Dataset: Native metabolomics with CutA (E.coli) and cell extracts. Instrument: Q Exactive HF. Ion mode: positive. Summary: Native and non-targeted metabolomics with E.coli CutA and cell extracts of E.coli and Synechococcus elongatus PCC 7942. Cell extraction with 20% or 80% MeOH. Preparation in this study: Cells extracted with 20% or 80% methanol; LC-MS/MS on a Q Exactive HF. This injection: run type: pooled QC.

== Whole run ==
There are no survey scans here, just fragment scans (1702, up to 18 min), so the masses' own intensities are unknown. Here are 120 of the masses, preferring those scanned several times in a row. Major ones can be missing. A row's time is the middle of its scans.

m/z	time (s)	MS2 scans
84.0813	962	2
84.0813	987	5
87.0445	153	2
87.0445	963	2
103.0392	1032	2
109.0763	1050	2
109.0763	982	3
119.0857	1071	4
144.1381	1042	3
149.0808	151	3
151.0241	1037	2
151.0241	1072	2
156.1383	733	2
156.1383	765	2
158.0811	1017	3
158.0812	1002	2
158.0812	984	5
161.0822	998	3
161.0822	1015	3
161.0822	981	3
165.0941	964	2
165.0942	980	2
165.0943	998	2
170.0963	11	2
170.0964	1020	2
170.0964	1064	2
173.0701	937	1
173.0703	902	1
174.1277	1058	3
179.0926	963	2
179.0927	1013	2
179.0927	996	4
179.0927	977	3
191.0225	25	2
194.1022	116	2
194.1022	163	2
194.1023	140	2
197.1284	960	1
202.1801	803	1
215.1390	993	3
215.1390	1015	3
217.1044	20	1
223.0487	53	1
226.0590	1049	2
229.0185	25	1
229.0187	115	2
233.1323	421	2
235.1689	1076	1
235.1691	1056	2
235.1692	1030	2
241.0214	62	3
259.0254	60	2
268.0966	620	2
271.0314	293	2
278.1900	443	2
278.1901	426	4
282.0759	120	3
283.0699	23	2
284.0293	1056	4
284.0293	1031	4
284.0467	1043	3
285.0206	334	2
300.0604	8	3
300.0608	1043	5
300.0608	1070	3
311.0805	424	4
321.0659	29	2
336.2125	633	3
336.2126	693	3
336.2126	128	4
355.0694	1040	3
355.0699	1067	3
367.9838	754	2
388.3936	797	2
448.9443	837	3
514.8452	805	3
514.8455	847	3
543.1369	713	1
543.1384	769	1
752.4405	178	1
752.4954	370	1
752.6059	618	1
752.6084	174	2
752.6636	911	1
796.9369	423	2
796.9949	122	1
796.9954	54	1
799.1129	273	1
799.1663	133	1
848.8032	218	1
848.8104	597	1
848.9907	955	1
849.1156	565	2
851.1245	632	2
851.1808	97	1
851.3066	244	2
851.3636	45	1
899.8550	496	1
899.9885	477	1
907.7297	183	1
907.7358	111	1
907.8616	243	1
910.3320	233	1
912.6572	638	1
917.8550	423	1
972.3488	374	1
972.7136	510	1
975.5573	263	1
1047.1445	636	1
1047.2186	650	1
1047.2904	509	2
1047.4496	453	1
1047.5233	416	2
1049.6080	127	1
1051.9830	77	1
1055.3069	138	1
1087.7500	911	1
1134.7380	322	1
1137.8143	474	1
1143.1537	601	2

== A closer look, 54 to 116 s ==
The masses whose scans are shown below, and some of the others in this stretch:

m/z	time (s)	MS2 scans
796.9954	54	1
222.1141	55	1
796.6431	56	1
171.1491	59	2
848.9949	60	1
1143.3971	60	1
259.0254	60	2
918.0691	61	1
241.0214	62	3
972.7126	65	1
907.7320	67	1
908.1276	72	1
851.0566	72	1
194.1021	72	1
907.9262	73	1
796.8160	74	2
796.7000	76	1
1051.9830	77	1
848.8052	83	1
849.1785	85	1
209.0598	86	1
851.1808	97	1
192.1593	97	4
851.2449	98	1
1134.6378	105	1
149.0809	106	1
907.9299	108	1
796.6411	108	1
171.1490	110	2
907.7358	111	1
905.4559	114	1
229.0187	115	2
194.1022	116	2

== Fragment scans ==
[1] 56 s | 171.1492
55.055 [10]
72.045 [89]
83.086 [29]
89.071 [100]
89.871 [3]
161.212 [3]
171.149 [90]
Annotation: Likely formula C9H18N2O ([M+H]+, ion C9H19N2O+).
Candidates for C9H18N2O [M+H]+, with the chance of each: 3-Cyclohexyl-1,1-dimethylurea, CN(C)C(=O)NC1CCCCC1: 0.28; something else: 0.72
Peak assignments: 55.055 C4H7+; 72.045 C3H6NO+ (C6H13N lost); 83.086 C6H11+ (C3H8N2O lost); 89.071 C3H9N2O+ (C6H10 lost); 171.149 precursor

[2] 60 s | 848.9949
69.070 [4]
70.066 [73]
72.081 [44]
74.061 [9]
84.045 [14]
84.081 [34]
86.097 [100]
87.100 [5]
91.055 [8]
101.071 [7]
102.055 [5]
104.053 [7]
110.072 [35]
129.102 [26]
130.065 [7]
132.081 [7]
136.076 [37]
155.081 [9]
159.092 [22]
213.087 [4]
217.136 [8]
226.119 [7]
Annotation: Low-mass fragments fit 110.072 C5H8N3+, 101.071 C4H9N2O+, 91.055 C7H7+, 86.097 C5H12N+, 84.081 C5H10N+. Often a marker: 110.072 (histidine immonium), 86.097 (leucine or isoleucine immonium), 84.081 (lysine or pipecolate immonium); isomers are possible.

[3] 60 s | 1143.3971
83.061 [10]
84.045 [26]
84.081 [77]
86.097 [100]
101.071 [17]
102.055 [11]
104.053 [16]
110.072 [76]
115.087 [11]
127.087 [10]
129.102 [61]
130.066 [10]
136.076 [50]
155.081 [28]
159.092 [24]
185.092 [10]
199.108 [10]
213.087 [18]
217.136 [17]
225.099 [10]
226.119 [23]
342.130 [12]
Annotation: Low-mass fragments fit 127.087 C6H11N2O+, 115.087 C5H11N2O+, 110.072 C5H8N3+, 102.055 C4H8NO2+, 101.071 C4H9N2O+, 86.097 C5H12N+, 84.081 C5H10N+, 84.045 C4H6NO+, 83.061 C4H7N2+. Often a marker: 110.072 (histidine immonium), 86.097 (leucine or isoleucine immonium), 84.081 (lysine or pipecolate immonium); isomers are possible.

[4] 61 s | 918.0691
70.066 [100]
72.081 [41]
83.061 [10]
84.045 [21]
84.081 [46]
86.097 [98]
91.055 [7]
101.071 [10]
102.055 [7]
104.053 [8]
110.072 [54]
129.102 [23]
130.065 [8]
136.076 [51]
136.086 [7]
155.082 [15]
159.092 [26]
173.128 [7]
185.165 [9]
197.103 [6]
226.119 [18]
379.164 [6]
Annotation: Low-mass fragments fit 173.128 C8H17N2O2+, 110.072 C5H8N3+, 102.055 C4H8NO2+, 101.071 C4H9N2O+, 91.055 C7H7+, 86.097 C5H12N+, 84.081 C5H10N+, 84.045 C4H6NO+, 83.061 C4H7N2+, 72.081 C4H10N+. Often a marker: 110.072 (histidine immonium), 86.097 (leucine or isoleucine immonium), 84.081 (lysine or pipecolate immonium); isomers are possible.

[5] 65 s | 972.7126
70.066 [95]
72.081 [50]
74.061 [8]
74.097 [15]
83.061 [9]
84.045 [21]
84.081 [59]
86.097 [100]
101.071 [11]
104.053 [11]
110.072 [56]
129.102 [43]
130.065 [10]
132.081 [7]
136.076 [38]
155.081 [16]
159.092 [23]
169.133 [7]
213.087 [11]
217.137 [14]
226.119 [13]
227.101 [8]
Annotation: Low-mass fragments fit 169.133 C9H17N2O+, 110.072 C5H8N3+, 101.071 C4H9N2O+, 86.097 C5H12N+, 84.081 C5H10N+, 84.045 C4H6NO+, 83.061 C4H7N2+, 74.061 C3H8NO+, 72.081 C4H10N+. Often a marker: 110.072 (histidine immonium), 86.097 (leucine or isoleucine immonium), 84.081 (lysine or pipecolate immonium); isomers are possible.

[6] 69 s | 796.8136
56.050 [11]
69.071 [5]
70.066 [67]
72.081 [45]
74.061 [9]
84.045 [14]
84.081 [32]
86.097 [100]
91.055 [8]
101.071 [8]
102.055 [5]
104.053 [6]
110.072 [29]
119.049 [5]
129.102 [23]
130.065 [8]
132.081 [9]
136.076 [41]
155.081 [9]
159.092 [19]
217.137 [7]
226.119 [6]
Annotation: Low-mass fragments fit 110.072 C5H8N3+, 102.055 C4H8NO2+, 101.071 C4H9N2O+, 91.055 C7H7+, 86.097 C5H12N+, 84.081 C5H10N+, 84.045 C4H6NO+, 74.061 C3H8NO+, 72.081 C4H10N+, 70.066 C4H8N+. Often a marker: 110.072 (histidine immonium), 86.097 (leucine or isoleucine immonium), 84.081 (lysine or pipecolate immonium); isomers are possible.

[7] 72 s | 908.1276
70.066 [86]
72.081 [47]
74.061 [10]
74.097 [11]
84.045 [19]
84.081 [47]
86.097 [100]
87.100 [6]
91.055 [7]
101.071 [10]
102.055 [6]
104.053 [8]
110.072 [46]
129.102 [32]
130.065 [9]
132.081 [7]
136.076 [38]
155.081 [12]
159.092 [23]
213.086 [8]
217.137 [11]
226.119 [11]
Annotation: Low-mass fragments fit 110.072 C5H8N3+, 102.055 C4H8NO2+, 101.071 C4H9N2O+, 91.055 C7H7+, 86.097 C5H12N+, 84.081 C5H10N+, 84.045 C4H6NO+, 74.097 C4H12N+, 74.061 C3H8NO+, 72.081 C4H10N+. Often a marker: 110.072 (histidine immonium), 86.097 (leucine or isoleucine immonium), 84.081 (lysine or pipecolate immonium); isomers are possible.

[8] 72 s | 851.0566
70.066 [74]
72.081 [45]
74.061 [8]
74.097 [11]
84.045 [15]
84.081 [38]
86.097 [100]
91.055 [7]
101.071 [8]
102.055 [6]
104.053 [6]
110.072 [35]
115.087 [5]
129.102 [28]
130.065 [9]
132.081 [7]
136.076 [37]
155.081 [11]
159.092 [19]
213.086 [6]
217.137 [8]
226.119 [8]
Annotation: Low-mass fragments fit 115.087 C5H11N2O+, 110.072 C5H8N3+, 102.055 C4H8NO2+, 101.071 C4H9N2O+, 91.055 C7H7+, 86.097 C5H12N+, 84.081 C5H10N+, 84.045 C4H6NO+, 74.097 C4H12N+, 74.061 C3H8NO+, 72.081 C4H10N+, 70.066 C4H8N+. Often a marker: 110.072 (histidine immonium), 86.097 (leucine or isoleucine immonium), 84.081 (lysine or pipecolate immonium); isomers are possible.

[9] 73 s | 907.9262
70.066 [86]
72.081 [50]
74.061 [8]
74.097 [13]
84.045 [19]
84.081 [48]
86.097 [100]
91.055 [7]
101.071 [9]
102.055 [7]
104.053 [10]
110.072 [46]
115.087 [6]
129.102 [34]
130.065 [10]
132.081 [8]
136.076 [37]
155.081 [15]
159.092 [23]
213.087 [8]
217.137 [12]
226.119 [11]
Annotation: Low-mass fragments fit 115.087 C5H11N2O+, 110.072 C5H8N3+, 102.055 C4H8NO2+, 101.071 C4H9N2O+, 91.055 C7H7+, 86.097 C5H12N+, 84.081 C5H10N+, 84.045 C4H6NO+, 74.097 C4H12N+, 74.061 C3H8NO+, 72.081 C4H10N+. Often a marker: 110.072 (histidine immonium), 86.097 (leucine or isoleucine immonium), 84.081 (lysine or pipecolate immonium); isomers are possible.

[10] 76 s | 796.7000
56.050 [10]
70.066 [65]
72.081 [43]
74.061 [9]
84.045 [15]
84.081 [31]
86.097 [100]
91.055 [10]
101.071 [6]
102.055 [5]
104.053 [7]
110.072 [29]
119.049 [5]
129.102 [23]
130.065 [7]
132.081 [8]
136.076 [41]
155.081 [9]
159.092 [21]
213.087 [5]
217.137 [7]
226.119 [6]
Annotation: Low-mass fragments fit 110.072 C5H8N3+, 102.055 C4H8NO2+, 101.071 C4H9N2O+, 91.055 C7H7+, 86.097 C5H12N+, 84.081 C5H10N+, 84.045 C4H6NO+, 74.061 C3H8NO+, 72.081 C4H10N+, 70.066 C4H8N+. Often a marker: 110.072 (histidine immonium), 86.097 (leucine or isoleucine immonium), 84.081 (lysine or pipecolate immonium); isomers are possible.

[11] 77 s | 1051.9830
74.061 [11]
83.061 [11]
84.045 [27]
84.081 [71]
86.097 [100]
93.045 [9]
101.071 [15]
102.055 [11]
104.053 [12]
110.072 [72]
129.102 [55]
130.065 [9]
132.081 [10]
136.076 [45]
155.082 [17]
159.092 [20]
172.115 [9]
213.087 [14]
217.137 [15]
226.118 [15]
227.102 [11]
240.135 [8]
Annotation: Low-mass fragments fit 110.072 C5H8N3+, 102.055 C4H8NO2+, 101.071 C4H9N2O+, 93.045 C5H5N2+, 86.097 C5H12N+, 84.081 C5H10N+, 84.045 C4H6NO+, 83.061 C4H7N2+. Often a marker: 110.072 (histidine immonium), 86.097 (leucine or isoleucine immonium), 84.081 (lysine or pipecolate immonium); isomers are possible.

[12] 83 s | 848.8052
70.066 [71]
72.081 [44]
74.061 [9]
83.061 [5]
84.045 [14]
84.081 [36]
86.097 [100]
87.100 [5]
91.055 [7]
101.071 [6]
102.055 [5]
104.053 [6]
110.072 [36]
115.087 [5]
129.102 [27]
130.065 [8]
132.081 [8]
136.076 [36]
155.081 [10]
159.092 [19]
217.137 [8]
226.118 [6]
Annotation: Low-mass fragments fit 115.087 C5H11N2O+, 110.072 C5H8N3+, 102.055 C4H8NO2+, 101.071 C4H9N2O+, 91.055 C7H7+, 86.097 C5H12N+, 84.081 C5H10N+, 84.045 C4H6NO+, 83.061 C4H7N2+, 74.061 C3H8NO+, 72.081 C4H10N+. Often a marker: 110.072 (histidine immonium), 86.097 (leucine or isoleucine immonium), 84.081 (lysine or pipecolate immonium); isomers are possible.

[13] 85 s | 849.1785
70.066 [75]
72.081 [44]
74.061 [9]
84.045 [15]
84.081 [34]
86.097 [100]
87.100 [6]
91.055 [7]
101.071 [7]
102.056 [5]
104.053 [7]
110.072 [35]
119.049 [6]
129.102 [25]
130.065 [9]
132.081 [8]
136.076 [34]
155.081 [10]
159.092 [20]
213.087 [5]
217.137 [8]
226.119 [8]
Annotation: Low-mass fragments fit 110.072 C5H8N3+, 102.056 C4H8NO2+, 101.071 C4H9N2O+, 91.055 C7H7+, 86.097 C5H12N+, 84.081 C5H10N+, 84.045 C4H6NO+, 72.081 C4H10N+. Often a marker: 110.072 (histidine immonium), 86.097 (leucine or isoleucine immonium), 84.081 (lysine or pipecolate immonium); isomers are possible.

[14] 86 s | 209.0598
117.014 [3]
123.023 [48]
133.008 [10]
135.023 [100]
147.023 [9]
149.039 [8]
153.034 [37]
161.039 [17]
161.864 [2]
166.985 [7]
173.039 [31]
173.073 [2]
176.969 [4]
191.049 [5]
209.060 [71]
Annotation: Precursor ion composition C14H9O2+; no structure assigned.

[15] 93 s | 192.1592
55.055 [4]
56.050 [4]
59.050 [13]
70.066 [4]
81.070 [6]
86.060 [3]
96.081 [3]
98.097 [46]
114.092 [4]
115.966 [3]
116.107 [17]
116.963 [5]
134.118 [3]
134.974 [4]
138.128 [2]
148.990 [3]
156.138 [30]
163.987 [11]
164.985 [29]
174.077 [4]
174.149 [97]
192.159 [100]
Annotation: C9H21NO3, [M+H]+: Triisopropanolamine or an isomer (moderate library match). CC(O)CN(CC(C)O)CC(C)O.
Peak assignments: 59.050 C3H7O+; 81.070 C6H9+; 96.081 C6H10N+; 98.097 C6H12N+; 114.092 C6H12NO+; 116.107 C6H14NO+ (C3H8O2 lost); 138.128 C9H16N+ (3 H2O lost); 156.138 C9H18NO+ (2 H2O lost); 174.149 C9H20NO2+ (H2O lost); 192.159 precursor

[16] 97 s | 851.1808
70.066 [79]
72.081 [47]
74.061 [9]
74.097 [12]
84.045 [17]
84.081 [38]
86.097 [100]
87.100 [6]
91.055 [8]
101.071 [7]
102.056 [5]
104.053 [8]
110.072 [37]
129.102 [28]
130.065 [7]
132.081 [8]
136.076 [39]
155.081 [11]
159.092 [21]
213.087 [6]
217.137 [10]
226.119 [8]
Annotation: Low-mass fragments fit 110.072 C5H8N3+, 102.056 C4H8NO2+, 101.071 C4H9N2O+, 91.055 C7H7+, 86.097 C5H12N+, 84.081 C5H10N+, 84.045 C4H6NO+, 74.097 C4H12N+, 74.061 C3H8NO+, 72.081 C4H10N+. Often a marker: 110.072 (histidine immonium), 86.097 (leucine or isoleucine immonium), 84.081 (lysine or pipecolate immonium); isomers are possible.

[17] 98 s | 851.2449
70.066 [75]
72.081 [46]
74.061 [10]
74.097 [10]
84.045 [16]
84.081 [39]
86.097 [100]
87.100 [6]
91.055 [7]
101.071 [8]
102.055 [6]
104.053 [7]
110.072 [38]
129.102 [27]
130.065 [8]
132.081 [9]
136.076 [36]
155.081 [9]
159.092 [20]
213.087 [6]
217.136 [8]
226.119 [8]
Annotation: Low-mass fragments fit 110.072 C5H8N3+, 102.055 C4H8NO2+, 101.071 C4H9N2O+, 91.055 C7H7+, 86.097 C5H12N+, 84.081 C5H10N+, 84.045 C4H6NO+, 74.097 C4H12N+, 74.061 C3H8NO+, 72.081 C4H10N+, 70.066 C4H8N+. Often a marker: 110.072 (histidine immonium), 86.097 (leucine or isoleucine immonium), 84.081 (lysine or pipecolate immonium); isomers are possible.

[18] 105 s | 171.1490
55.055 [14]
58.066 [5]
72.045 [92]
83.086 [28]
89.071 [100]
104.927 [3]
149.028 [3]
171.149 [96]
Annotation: Likely formula C9H18N2O ([M+H]+, ion C9H19N2O+).
Candidates for C9H18N2O [M+H]+, with the chance of each: 3-Cyclohexyl-1,1-dimethylurea, CN(C)C(=O)NC1CCCCC1: 0.28; something else: 0.72
Peak assignments: 55.055 C4H7+; 58.066 C3H8N+; 72.045 C3H6NO+ (C6H13N lost); 83.086 C6H11+ (C3H8N2O lost); 89.071 C3H9N2O+ (C6H10 lost); 171.149 precursor

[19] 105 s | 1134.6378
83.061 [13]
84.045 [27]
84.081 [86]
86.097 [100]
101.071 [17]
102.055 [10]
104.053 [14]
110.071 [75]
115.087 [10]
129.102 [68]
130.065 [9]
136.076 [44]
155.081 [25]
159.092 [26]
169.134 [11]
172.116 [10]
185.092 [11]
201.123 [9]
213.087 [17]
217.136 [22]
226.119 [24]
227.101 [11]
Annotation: Low-mass fragments fit 169.134 C9H17N2O+, 115.087 C5H11N2O+, 110.071 C5H8N3+, 102.055 C4H8NO2+, 101.071 C4H9N2O+, 86.097 C5H12N+, 84.081 C5H10N+, 84.045 C4H6NO+, 83.061 C4H7N2+. Often a marker: 110.071 (histidine immonium), 86.097 (leucine or isoleucine immonium), 84.081 (lysine or pipecolate immonium); isomers are possible.

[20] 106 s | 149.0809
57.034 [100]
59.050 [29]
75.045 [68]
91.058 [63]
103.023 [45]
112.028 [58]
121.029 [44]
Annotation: Ion formula C6H13O4+; adduct and structure open.

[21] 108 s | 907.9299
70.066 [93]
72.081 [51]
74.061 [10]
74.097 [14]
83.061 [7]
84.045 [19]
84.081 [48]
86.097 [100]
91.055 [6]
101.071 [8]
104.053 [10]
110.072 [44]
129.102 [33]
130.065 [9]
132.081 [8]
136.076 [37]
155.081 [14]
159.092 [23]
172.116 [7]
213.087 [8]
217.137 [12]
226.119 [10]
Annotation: Low-mass fragments fit 110.072 C5H8N3+, 101.071 C4H9N2O+, 91.055 C7H7+, 86.097 C5H12N+, 84.081 C5H10N+, 84.045 C4H6NO+, 83.061 C4H7N2+, 74.097 C4H12N+, 74.061 C3H8NO+, 72.081 C4H10N+. Often a marker: 110.072 (histidine immonium), 86.097 (leucine or isoleucine immonium), 84.081 (lysine or pipecolate immonium); isomers are possible.

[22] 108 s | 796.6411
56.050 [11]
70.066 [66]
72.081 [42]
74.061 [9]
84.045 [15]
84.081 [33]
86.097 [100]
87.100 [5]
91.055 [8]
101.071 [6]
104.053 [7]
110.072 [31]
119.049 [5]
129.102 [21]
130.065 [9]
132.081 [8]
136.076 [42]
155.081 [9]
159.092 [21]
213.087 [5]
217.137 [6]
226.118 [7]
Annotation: Low-mass fragments fit 110.072 C5H8N3+, 101.071 C4H9N2O+, 91.055 C7H7+, 86.097 C5H12N+, 84.081 C5H10N+, 84.045 C4H6NO+, 72.081 C4H10N+, 70.066 C4H8N+. Often a marker: 110.072 (histidine immonium), 86.097 (leucine or isoleucine immonium), 84.081 (lysine or pipecolate immonium); isomers are possible.

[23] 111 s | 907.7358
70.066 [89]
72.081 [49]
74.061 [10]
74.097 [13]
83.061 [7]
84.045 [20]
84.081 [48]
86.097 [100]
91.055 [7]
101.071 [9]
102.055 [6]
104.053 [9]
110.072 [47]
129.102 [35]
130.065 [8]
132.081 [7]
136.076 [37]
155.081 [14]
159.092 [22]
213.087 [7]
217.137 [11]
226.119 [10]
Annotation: Low-mass fragments fit 110.072 C5H8N3+, 102.055 C4H8NO2+, 101.071 C4H9N2O+, 91.055 C7H7+, 86.097 C5H12N+, 84.081 C5H10N+, 84.045 C4H6NO+, 83.061 C4H7N2+. Often a marker: 110.072 (histidine immonium), 86.097 (leucine or isoleucine immonium), 84.081 (lysine or pipecolate immonium); isomers are possible.

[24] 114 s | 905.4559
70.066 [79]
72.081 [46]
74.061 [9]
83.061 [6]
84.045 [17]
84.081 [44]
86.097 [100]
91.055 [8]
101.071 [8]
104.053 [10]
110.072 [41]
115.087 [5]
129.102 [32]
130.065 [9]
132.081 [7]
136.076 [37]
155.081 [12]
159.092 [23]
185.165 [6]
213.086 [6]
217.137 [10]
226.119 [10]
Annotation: Low-mass fragments fit 115.087 C5H11N2O+, 110.072 C5H8N3+, 101.071 C4H9N2O+, 91.055 C7H7+, 86.097 C5H12N+, 84.081 C5H10N+, 84.045 C4H6NO+, 83.061 C4H7N2+, 74.061 C3H8NO+, 72.081 C4H10N+. Often a marker: 110.072 (histidine immonium), 86.097 (leucine or isoleucine immonium), 84.081 (lysine or pipecolate immonium); isomers are possible.

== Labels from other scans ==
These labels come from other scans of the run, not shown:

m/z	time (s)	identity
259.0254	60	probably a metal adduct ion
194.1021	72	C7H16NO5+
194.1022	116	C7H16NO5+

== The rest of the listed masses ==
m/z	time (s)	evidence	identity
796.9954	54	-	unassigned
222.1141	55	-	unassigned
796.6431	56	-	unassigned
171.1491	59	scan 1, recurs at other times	probably C9H18N2O [M+H]+ (perhaps background, or a peak's tail)
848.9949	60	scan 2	unassigned
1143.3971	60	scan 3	unassigned
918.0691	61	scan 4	unassigned
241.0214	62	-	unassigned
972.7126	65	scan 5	unassigned
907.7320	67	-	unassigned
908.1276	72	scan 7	unassigned
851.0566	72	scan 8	unassigned
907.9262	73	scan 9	unassigned
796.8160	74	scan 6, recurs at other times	unassigned (perhaps background, or a peak's tail)
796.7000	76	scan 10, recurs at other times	unassigned (perhaps background, or a peak's tail)
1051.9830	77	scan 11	unassigned
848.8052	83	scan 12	unassigned
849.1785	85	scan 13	unassigned
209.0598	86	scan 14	C14H9O2+
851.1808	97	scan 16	unassigned
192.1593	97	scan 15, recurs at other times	tentatively Triisopropanolamine or an isomer, C9H21NO3 [M+H]+, usually a lab contaminant (perhaps background, or a peak's tail)
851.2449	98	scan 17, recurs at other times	unassigned (perhaps background, or a peak's tail)
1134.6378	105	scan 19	unassigned
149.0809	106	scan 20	probably C6H13O4+
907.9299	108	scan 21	unassigned
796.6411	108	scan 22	unassigned
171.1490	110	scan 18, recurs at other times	probably C9H18N2O [M+H]+ (perhaps background, or a peak's tail)
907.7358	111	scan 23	unassigned
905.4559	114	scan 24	unassigned
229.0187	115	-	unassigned